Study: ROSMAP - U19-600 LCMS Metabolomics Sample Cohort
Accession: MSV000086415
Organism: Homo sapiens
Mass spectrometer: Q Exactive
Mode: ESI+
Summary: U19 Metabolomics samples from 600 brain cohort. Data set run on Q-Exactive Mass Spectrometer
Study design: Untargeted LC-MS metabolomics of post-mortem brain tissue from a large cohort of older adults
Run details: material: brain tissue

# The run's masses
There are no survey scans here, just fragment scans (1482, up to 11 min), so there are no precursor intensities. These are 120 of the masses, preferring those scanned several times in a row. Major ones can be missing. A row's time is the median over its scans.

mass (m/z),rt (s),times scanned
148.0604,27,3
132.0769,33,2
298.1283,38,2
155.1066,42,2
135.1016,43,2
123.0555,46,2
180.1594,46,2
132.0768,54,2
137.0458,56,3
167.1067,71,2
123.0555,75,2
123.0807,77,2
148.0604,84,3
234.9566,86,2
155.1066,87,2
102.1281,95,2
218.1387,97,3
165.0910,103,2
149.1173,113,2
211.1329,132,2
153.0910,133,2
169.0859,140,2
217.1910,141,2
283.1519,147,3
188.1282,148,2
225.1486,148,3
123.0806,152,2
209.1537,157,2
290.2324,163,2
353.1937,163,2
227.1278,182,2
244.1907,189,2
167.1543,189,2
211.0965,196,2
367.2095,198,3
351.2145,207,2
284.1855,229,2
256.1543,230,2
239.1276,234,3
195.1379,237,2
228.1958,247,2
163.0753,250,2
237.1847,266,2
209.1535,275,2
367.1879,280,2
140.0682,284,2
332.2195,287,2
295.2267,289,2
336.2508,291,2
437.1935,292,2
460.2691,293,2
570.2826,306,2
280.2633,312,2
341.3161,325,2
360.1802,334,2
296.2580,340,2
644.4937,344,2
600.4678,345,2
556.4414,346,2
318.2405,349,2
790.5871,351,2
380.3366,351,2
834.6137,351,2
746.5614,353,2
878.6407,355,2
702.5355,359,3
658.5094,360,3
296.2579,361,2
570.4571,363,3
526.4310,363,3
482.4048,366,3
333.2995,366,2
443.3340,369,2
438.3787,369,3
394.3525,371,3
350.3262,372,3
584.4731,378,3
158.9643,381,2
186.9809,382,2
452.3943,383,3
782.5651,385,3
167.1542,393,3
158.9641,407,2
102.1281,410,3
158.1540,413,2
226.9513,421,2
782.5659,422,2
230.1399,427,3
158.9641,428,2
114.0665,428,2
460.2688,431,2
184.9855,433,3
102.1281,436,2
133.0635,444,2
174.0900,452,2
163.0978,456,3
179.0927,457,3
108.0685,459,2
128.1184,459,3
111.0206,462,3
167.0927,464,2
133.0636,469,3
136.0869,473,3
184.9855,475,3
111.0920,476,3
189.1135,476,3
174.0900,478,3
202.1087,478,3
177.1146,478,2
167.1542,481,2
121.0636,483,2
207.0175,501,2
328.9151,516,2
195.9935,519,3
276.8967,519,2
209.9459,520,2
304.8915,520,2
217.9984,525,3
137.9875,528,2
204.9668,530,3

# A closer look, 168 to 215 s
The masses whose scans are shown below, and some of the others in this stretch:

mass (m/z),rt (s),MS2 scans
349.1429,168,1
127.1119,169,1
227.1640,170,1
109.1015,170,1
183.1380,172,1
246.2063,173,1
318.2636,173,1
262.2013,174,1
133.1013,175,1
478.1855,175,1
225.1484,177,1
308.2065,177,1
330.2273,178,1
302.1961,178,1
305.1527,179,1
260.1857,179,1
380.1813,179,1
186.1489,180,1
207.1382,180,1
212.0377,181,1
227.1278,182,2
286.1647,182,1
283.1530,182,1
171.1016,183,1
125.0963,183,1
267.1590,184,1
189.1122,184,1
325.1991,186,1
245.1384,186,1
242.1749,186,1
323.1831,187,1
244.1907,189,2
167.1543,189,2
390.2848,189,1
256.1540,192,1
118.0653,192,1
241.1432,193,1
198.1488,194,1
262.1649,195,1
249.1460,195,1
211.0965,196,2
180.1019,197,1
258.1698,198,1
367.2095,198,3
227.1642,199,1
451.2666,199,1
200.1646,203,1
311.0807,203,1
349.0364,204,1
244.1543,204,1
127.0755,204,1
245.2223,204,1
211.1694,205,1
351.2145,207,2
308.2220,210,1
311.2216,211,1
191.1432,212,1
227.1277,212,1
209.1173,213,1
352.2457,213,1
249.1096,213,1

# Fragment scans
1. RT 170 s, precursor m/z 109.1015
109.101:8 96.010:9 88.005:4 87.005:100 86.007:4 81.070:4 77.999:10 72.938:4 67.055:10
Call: Ion formula C8H13+; adduct and structure open. This scan alone may not settle the call. Some main peaks are unassigned, so the spectrum may be mixed.

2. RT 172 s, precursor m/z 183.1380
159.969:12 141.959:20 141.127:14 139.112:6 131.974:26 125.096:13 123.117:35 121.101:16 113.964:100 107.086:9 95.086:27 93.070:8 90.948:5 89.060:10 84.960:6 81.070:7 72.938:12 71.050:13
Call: Likely formula C11H18O2 ([M+H]+, ion C11H19O2+). Some main peaks are unassigned, so the spectrum may be mixed.

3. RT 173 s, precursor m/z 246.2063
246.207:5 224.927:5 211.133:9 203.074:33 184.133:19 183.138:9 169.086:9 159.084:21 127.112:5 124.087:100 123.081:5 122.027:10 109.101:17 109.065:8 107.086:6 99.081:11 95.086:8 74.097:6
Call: Ion formula probably C13H28NO3+. This scan alone may not settle the call.

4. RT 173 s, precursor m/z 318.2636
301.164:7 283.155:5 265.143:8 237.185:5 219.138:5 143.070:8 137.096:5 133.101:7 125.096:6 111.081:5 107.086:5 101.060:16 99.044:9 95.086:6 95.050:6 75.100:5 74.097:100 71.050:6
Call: Ion formula C17H36NO4+; adduct and structure open. Confidence 0.93.
Annotated peaks:
  71.050 = C4H7O+
  74.097 = C4H12N+
  95.050 = C6H7O+
  95.086 = C7H11+
  99.044 = C5H7O2+
  101.060 = C5H9O2+
  107.086 = C8H11+
  111.081 = C7H11O+
  125.096 = C8H13O+
  133.101 = C10H13+
  137.096 = C9H13O+
  143.070 = C7H11O3+
  237.185 = C15H25O2+

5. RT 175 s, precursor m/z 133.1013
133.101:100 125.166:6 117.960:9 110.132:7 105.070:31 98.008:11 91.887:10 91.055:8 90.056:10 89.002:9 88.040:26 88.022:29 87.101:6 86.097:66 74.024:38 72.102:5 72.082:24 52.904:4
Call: Neutral losses: C2H4 to 105.070, C3H6 to 91.055. By mass alone: 105.070 C8H9+, 91.055 C7H7+.

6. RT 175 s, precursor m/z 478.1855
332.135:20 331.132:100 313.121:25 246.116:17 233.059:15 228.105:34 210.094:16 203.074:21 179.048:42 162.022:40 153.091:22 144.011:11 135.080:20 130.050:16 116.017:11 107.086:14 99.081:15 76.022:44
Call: Likely formula C19H31N3O9S ([M+H]+, ion C19H32N3O9S+). Confidence 0.98. Class: Carboxylic acids and derivatives.
Structure candidates for C19H31N3O9S [M+H]+, most likely first:
  CCCCCC(=O)C(CC(=O)O)SCC(NC(=O)CCC(N)C(=O)O)C(=O)NCC(=O)O (in silico) (5%)
  NC(CCC(=O)NC(CSC1CC(=O)OC1CCCCCO)C(=O)NCC(=O)O)C(=O)O (in silico) (4%)
  CCCCCC(=O)CC(SCC(NC(=O)CCC(N)C(=O)O)C(=O)NCC(=O)O)C(=O)O (in silico) (3%)
  other (88%)
Annotated peaks:
  76.022 = C2H6NS+
  99.081 = C6H11O+
  107.086 = C8H11+
  116.017 = C4H6NOS+
  130.050 = C5H8NO3+
  135.080 = C9H11O+
  144.011 = C5H6NO2S+
  153.091 = C9H13O2+
  162.022 = C5H8NO3S+
  179.048 = C5H11N2O3S+
  203.074 = C9H15O3S+
  210.094 = C11H16NOS+
  228.105 = C11H18NO2S+
  246.116 = C11H20NO3S+

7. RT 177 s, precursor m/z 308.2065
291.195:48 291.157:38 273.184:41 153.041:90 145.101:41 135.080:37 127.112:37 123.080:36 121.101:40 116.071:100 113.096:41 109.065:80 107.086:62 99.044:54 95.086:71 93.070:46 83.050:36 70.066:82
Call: Ion formula probably C14H30NO6+. Confidence 0.55.
Annotated peaks:
  70.066 = C4H8N+
  83.050 = C5H7O+
  93.070 = C7H9+
  95.086 = C7H11+
  99.044 = C5H7O2+
  107.086 = C8H11+
  109.065 = C7H9O+
  113.096 = C7H13O+
  116.071 = C5H10NO2+
  121.101 = C9H13+
  123.080 = C8H11O+
  127.112 = C8H15O+
  135.080 = C9H11O+
  145.101 = C11H13+
  153.041 = C4H9O6+

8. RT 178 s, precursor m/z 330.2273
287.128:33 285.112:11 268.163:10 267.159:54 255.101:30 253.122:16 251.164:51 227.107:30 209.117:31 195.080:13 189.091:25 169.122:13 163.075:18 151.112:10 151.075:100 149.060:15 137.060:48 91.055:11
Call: Likely formula C17H28O5 ([M+NH4]+, ion C17H32NO5+). Confidence 0.72.
Structure candidates for C17H28O5 [M+NH4]+, most likely first:
  Arteether, CCOC1OC2OC3(C)CCC4C(C)CCC(C1C)C24OO3 (12%)
  other (88%)
Annotated peaks:
  91.055 = C7H7+
  137.060 = C8H9O2+
  149.060 = C9H9O2+
  151.075 = C9H11O2+
  151.112 = C10H15O+
  163.075 = C10H11O2+
  169.122 = C10H17O2+
  251.164 = C15H23O3+
  267.159 = C15H23O4+

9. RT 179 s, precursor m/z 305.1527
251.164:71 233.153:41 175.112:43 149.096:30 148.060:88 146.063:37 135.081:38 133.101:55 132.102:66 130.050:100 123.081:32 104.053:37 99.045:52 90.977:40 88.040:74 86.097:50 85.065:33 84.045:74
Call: Likely formula C13H24N2O4S ([M+H]+, ion C13H25N2O4S+). Confidence 0.91. Class: Carboxylic acids and derivatives. This scan alone may not settle the call.
Structure candidates for C13H24N2O4S [M+H]+, most likely first:
  N-acetyl-methionyl-leucine, CSCCC(NC(C)=O)C(=O)NC(CC(C)C)C(=O)O (31%)
  N-acetyl-methionyl-isoleucine, CCC(C)C(NC(=O)C(CCSC)NC(C)=O)C(=O)O (8%)
  other (61%)
Annotated peaks:
  84.045 = C4H6NO+
  85.065 = C5H9O+
  86.097 = C5H12N+
  88.040 = C3H6NO2+
  99.045 = C5H7O2+
  104.053 = C4H10NS+
  123.081 = C8H11O+
  130.050 = C5H8NO3+
  132.102 = C6H14NO2+
  133.101 = C10H13+
  135.081 = C9H11O+
  146.063 = C6H12NOS+
  148.060 = C5H10NO4+
  149.096 = C10H13O+
  175.112 = C12H15O+

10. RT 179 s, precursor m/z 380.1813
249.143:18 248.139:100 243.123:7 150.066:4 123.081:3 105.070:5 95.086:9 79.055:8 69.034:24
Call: Ion formula probably C18H26N3O6+. Confidence 0.50.
Structure candidates for C18H25N3O6 [M+H]+, most likely first:
  CCCCCC(=O)Cc1cnc2ccn(C3OC(CO)C(O)C3O)c(=O)n12 (35%)
  other (65%)
Annotated peaks:
  69.034 = C4H5O+
  79.055 = C6H7+
  95.086 = C7H11+
  105.070 = C8H9+
  150.066 = C7H8N3O+
  243.123 = C12H19O5+
  248.139 = C13H18N3O2+

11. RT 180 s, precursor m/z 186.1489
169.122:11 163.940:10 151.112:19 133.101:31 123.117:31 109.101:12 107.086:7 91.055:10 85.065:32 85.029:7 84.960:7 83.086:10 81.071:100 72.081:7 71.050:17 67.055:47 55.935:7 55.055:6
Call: Likely formula C10H16O2 ([M+NH4]+, ion C10H20NO2+). Confidence 0.80.
Annotated peaks:
  55.055 = C4H7+
  67.055 = C5H7+
  71.050 = C4H7O+
  81.071 = C6H9+
  83.086 = C6H11+
  85.029 = C4H5O2+
  85.065 = C5H9O+
  91.055 = C7H7+
  107.086 = C8H11+
  109.101 = C8H13+
  123.117 = C9H15+
  133.101 = C10H13+
  151.112 = C10H15O+
  169.122 = C10H17O2+

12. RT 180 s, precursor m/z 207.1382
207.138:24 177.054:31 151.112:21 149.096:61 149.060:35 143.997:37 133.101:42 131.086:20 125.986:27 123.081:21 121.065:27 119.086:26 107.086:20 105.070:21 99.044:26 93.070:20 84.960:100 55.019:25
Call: Ion formula C13H19O2+; adduct and structure open. Confidence 0.99.
Annotated peaks:
  55.019 = C3H3O+
  93.070 = C7H9+
  99.044 = C5H7O2+
  105.070 = C8H9+
  107.086 = C8H11+
  119.086 = C9H11+
  121.065 = C8H9O+
  123.081 = C8H11O+
  131.086 = C10H11+
  133.101 = C10H13+
  149.060 = C9H9O2+
  149.096 = C10H13O+
  151.112 = C10H15O+
  207.138 = C13H19O2+ (precursor)

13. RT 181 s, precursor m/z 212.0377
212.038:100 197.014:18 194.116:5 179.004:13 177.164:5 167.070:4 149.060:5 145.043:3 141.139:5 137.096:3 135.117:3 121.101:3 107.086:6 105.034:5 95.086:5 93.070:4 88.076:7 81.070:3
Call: Candidate ion formulas, none certain: C9H10NO3S+ 0.81. If right, neutral C9H9NO3S, [M+H]+. Under C9H10NO3S+: assigned ions: 149.060 C9H9O2+, 105.034 C7H5O+, 93.070 C7H9+, 81.070 C6H9+.

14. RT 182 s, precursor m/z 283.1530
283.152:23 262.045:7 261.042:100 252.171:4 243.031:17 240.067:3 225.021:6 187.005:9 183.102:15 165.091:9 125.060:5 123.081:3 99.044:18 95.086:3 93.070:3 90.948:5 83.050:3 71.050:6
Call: Ion formula probably C15H23O5+. This scan alone may not settle the call. Some main peaks are unassigned, so the spectrum may be mixed.

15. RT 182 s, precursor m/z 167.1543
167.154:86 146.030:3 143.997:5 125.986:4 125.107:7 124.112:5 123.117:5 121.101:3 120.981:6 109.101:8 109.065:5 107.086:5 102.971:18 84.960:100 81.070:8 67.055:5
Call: Ion formula probably C10H19N2+. The call may need more than this one scan. Some main peaks are unassigned, so the spectrum may be mixed.

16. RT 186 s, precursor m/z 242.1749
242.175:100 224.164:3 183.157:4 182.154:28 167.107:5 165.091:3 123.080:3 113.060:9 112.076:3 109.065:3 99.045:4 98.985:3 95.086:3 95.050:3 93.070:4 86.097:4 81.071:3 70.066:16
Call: Ion formula C13H24NO3+; adduct and structure open. Confidence 0.96.
Annotated peaks:
  70.066 = C4H8N+
  81.071 = C6H9+
  86.097 = C5H12N+
  93.070 = C7H9+
  95.050 = C6H7O+
  95.086 = C7H11+
  99.045 = C5H7O2+
  109.065 = C7H9O+
  112.076 = C6H10NO+
  113.060 = C6H9O2+
  123.080 = C8H11O+
  165.091 = C10H13O2+
  167.107 = C10H15O2+
  182.154 = C11H20NO+
  242.175 = C13H24NO3+ (precursor)

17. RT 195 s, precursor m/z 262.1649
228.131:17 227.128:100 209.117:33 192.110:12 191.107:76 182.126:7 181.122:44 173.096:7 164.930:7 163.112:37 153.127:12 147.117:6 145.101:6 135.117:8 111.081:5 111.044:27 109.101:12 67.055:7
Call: Likely formula C12H20O5 ([M+NH4]+, ion C12H24NO5+). Confidence 0.99.
Annotated peaks:
  67.055 = C5H7+
  109.101 = C8H13+
  111.044 = C6H7O2+
  111.081 = C7H11O+
  135.117 = C10H15+
  145.101 = C11H13+
  147.117 = C11H15+
  153.127 = C10H17O+
  163.112 = C11H15O+
  173.096 = C12H13O+
  181.122 = C11H17O2+
  191.107 = C12H15O2+
  209.117 = C12H17O3+
  227.128 = C12H19O4+

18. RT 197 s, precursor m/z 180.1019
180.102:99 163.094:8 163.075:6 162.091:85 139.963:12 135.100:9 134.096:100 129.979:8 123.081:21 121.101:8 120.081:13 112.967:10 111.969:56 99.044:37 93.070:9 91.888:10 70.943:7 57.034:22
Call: Likely formula C10H13NO2 ([M+H]+, ion C10H14NO2+). Confidence 0.94.
Annotated peaks:
  57.034 = C3H5O+
  93.070 = C7H9+
  99.044 = C5H7O2+
  120.081 = C8H10N+
  121.101 = C9H13+
  123.081 = C8H11O+
  134.096 = C9H12N+
  162.091 = C10H12NO+
  163.075 = C10H11O2+
  180.102 = C10H14NO2+ (precursor)

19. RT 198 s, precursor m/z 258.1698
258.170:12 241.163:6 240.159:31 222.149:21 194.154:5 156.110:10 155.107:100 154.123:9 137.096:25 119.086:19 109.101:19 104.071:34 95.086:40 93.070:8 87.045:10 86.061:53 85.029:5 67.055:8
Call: Likely formula C13H23NO4 ([M+H]+, ion C13H24NO4+). Confidence 0.89.
Annotated peaks:
  67.055 = C5H7+
  85.029 = C4H5O2+
  86.061 = C4H8NO+
  87.045 = C4H7O2+
  93.070 = C7H9+
  95.086 = C7H11+
  104.071 = C4H10NO2+
  109.101 = C8H13+
  119.086 = C9H11+
  137.096 = C9H13O+
  154.123 = C9H16NO+
  155.107 = C9H15O2+
  194.154 = C12H20NO+
  222.149 = C13H20NO2+
  240.159 = C13H22NO3+
  258.170 = C13H24NO4+ (precursor)

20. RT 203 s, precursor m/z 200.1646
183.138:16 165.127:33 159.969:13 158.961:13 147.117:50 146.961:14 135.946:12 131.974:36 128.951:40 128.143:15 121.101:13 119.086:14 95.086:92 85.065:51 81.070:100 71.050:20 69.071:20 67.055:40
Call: Ion formula C11H22NO2+; adduct and structure open. Confidence 0.96.
Annotated peaks:
  67.055 = C5H7+
  69.071 = C5H9+
  71.050 = C4H7O+
  81.070 = C6H9+
  85.065 = C5H9O+
  95.086 = C7H11+
  119.086 = C9H11+
  121.101 = C9H13+
  147.117 = C11H15+
  165.127 = C11H17O+
  183.138 = C11H19O2+

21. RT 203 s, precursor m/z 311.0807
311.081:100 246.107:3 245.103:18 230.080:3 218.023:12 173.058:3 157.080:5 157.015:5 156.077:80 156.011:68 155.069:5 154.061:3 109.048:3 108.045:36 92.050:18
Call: [M+H]+ of Sulfadimethoxine (C12H14N4O4S); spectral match. O(C)c1cc(NS(=O)(=O)c2ccc(N)cc2)nc(OC)n1 Alternative with the same formula: Sulfadoxine (COc1ncnc(NS(=O)(=O)c2ccc(N)cc2)c1OC).
Annotated peaks:
  92.050 = C6H6N+
  108.045 = C6H6NO+
  154.061 = C6H8N3O2+
  156.011 = C6H6NO2S+
  156.077 = C6H10N3O2+
  218.023 = C6H8N3O4S+
  245.103 = C12H13N4O2+
  311.081 = C12H15N4O4S+ (precursor)

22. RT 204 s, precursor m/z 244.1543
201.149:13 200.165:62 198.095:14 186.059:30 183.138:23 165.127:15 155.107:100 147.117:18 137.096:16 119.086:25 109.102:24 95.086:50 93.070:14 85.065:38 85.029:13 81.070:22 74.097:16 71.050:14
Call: Ion formula C12H22NO4+; adduct and structure open. Confidence 0.98.
Annotated peaks:
  71.050 = C4H7O+
  74.097 = C4H12N+
  81.070 = C6H9+
  85.029 = C4H5O2+
  85.065 = C5H9O+
  93.070 = C7H9+
  95.086 = C7H11+
  109.102 = C8H13+
  119.086 = C9H11+
  137.096 = C9H13O+
  147.117 = C11H15+
  155.107 = C9H15O2+
  165.127 = C11H17O+
  183.138 = C11H19O2+
  200.165 = C11H22NO2+
  201.149 = C11H21O3+

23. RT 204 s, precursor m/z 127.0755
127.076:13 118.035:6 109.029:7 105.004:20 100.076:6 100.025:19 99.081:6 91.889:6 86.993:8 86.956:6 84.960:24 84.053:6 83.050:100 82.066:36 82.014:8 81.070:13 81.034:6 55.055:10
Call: Ion formula C7H11O2+; adduct and structure open. Possibly formed in the source. Confidence 0.98.
Annotated peaks:
  55.055 = C4H7+
  81.034 = C5H5O+
  81.070 = C6H9+
  83.050 = C5H7O+
  99.081 = C6H11O+
  127.076 = C7H11O2+ (precursor)

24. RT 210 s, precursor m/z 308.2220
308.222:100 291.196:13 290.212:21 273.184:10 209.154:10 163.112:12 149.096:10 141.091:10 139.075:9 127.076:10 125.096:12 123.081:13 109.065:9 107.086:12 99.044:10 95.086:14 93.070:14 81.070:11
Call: Ion formula C18H30NO3+; adduct and structure open. Confidence 0.98.
Annotated peaks:
  81.070 = C6H9+
  93.070 = C7H9+
  95.086 = C7H11+
  99.044 = C5H7O2+
  107.086 = C8H11+
  109.065 = C7H9O+
  123.081 = C8H11O+
  125.096 = C8H13O+
  127.076 = C7H11O2+
  139.075 = C8H11O2+
  141.091 = C8H13O2+
  149.096 = C10H13O+
  163.112 = C11H15O+
  209.154 = C13H21O2+
  290.212 = C18H28NO2+
  291.196 = C18H27O3+
  308.222 = C18H30NO3+ (precursor)

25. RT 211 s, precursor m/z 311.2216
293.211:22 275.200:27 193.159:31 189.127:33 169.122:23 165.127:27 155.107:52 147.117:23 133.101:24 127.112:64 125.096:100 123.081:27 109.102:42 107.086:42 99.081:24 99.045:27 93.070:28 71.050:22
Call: Ion formula C18H31O4+; adduct and structure open. Confidence 1.00.
Annotated peaks:
  71.050 = C4H7O+
  93.070 = C7H9+
  99.045 = C5H7O2+
  99.081 = C6H11O+
  107.086 = C8H11+
  109.102 = C8H13+
  123.081 = C8H11O+
  125.096 = C8H13O+
  127.112 = C8H15O+
  133.101 = C10H13+
  147.117 = C11H15+
  155.107 = C9H15O2+
  165.127 = C11H17O+
  169.122 = C10H17O2+
  193.159 = C13H21O+
  275.200 = C18H27O2+

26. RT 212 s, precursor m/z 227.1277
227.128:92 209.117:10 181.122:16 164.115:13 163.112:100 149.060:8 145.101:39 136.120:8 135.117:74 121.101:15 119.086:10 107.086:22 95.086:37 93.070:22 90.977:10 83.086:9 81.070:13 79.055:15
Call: Likely formula C12H18O4 ([M+H]+, ion C12H19O4+). Confidence 0.92.
Annotated peaks:
  79.055 = C6H7+
  81.070 = C6H9+
  83.086 = C6H11+
  93.070 = C7H9+
  95.086 = C7H11+
  107.086 = C8H11+
  119.086 = C9H11+
  121.101 = C9H13+
  135.117 = C10H15+
  145.101 = C11H13+
  149.060 = C9H9O2+
  163.112 = C11H15O+
  181.122 = C11H17O2+
  209.117 = C12H17O3+
  227.128 = C12H19O4+ (precursor)

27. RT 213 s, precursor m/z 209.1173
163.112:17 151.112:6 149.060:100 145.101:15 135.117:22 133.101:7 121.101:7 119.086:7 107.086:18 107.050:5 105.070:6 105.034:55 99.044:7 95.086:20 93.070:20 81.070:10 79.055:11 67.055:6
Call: Appears at about the same time as scan 26, and the two masses fit one molecule, C12H18O4, as [M+H]+ there and [M+H-H2O]+ here. The ion is then C12H17O3+.
Annotated peaks:
  67.055 = C5H7+
  79.055 = C6H7+
  81.070 = C6H9+
  93.070 = C7H9+
  95.086 = C7H11+
  99.044 = C5H7O2+
  105.034 = C7H5O+
  105.070 = C8H9+
  107.050 = C7H7O+
  107.086 = C8H11+
  119.086 = C9H11+
  121.101 = C9H13+
  133.101 = C10H13+
  135.117 = C10H15+
  145.101 = C11H13+
  149.060 = C9H9O2+
  151.112 = C10H15O+
  163.112 = C11H15O+

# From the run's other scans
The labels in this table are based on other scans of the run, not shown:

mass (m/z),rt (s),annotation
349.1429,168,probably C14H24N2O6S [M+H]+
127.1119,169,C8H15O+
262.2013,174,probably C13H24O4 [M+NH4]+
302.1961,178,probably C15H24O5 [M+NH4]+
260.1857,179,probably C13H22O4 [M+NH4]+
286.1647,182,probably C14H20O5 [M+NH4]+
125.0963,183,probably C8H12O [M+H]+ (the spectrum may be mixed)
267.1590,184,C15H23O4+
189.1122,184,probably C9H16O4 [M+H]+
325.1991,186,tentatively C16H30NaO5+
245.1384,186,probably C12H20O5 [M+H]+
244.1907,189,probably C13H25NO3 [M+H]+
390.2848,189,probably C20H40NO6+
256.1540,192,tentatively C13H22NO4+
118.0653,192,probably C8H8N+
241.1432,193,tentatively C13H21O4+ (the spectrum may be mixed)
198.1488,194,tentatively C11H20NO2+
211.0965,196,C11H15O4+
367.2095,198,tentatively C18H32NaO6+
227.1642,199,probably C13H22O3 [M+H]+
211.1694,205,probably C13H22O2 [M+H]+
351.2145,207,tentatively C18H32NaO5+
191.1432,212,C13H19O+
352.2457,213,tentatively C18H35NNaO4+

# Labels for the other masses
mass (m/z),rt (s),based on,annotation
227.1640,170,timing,probably [M+H-H2O]+ of the molecule that gives 262.2013 (C13H24O4)
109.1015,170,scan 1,probably C8H13+ (the spectrum may be mixed)
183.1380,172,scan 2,probably C11H18O2 [M+H]+ (the spectrum may be mixed)
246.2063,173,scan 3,tentatively C13H28NO3+
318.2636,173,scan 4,C17H36NO4+
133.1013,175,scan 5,no label
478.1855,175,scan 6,probably C19H31N3O9S [M+H]+
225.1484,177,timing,probably [M+H-H2O]+ of the molecule that gives 260.1857 (C13H22O4)
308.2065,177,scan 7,tentatively C14H30NO6+
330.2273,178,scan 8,probably C17H28O5 [M+NH4]+
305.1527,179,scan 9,probably C13H24N2O4S [M+H]+
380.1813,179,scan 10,tentatively C18H26N3O6+
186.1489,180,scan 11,probably C10H16O2 [M+NH4]+
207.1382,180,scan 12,C13H19O2+
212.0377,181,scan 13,no label
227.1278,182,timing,probably [M+H-H2O]+ of the molecule that gives 245.1384 (C12H20O5)
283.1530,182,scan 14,tentatively C15H23O5+ (the spectrum may be mixed)
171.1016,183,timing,probably [M+H-H2O]+ of the molecule that gives 189.1122 (C9H16O4)
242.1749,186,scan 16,C13H24NO3+
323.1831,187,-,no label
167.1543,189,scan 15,tentatively C10H19N2+ (the spectrum may be mixed)
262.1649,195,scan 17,probably C12H20O5 [M+NH4]+
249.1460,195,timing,probably [M+Na]+ of the molecule that gives 227.1642 (C13H22O3)
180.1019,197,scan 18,probably C10H13NO2 [M+H]+
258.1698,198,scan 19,probably C13H23NO4 [M+H]+
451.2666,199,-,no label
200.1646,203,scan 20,C11H22NO2+
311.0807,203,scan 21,"putatively Sulfadimethoxine or an isomer, C12H14N4O4S [M+H]+, often an added standard"
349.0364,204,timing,"probably [M+K]+ of the molecule that gives 311.0807 (putatively Sulfadimethoxine or an isomer), often an added standard"
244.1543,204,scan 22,C12H22NO4+
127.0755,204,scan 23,probably C7H11O2+
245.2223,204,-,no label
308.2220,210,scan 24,C18H30NO3+
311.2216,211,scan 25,C18H31O4+
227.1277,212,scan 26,probably C12H18O4 [M+H]+
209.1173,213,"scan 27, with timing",probably [M+H-H2O]+ of the molecule that gives 227.1277 (C12H18O4)
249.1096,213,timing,probably [M+Na]+ of the molecule that gives 227.1277 (C12H18O4)

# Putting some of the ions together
- At 174 s, 2 masses probably come from one molecule, C13H24O4: 262.2013 [M+NH4]+ and 227.1640 [M+H-H2O]+.
- At 179 s, 2 masses probably come from one molecule, C13H22O4: 260.1857 [M+NH4]+ and 225.1484 [M+H-H2O]+.
- At 184 s, 2 masses probably come from one molecule, C9H16O4: 189.1122 [M+H]+ and 171.1016 [M+H-H2O]+.
- At 186 s, 2 masses probably come from one molecule, C12H20O5: 245.1384 [M+H]+ and 227.1278 [M+H-H2O]+.
- At 199 s, 2 masses probably come from one molecule, C13H22O3: 227.1642 [M+H]+ and 249.1460 [M+Na]+.
- At 203 s, 2 masses probably come from one molecule, putatively Sulfadimethoxine or an isomer (C12H14N4O4S), often an added standard: 311.0807 [M+H]+ and 349.0364 [M+K]+.
- At 212 s, 3 masses probably come from one molecule, C12H18O4: 227.1277 [M+H]+, 249.1096 [M+Na]+ and 209.1173 [M+H-H2O]+.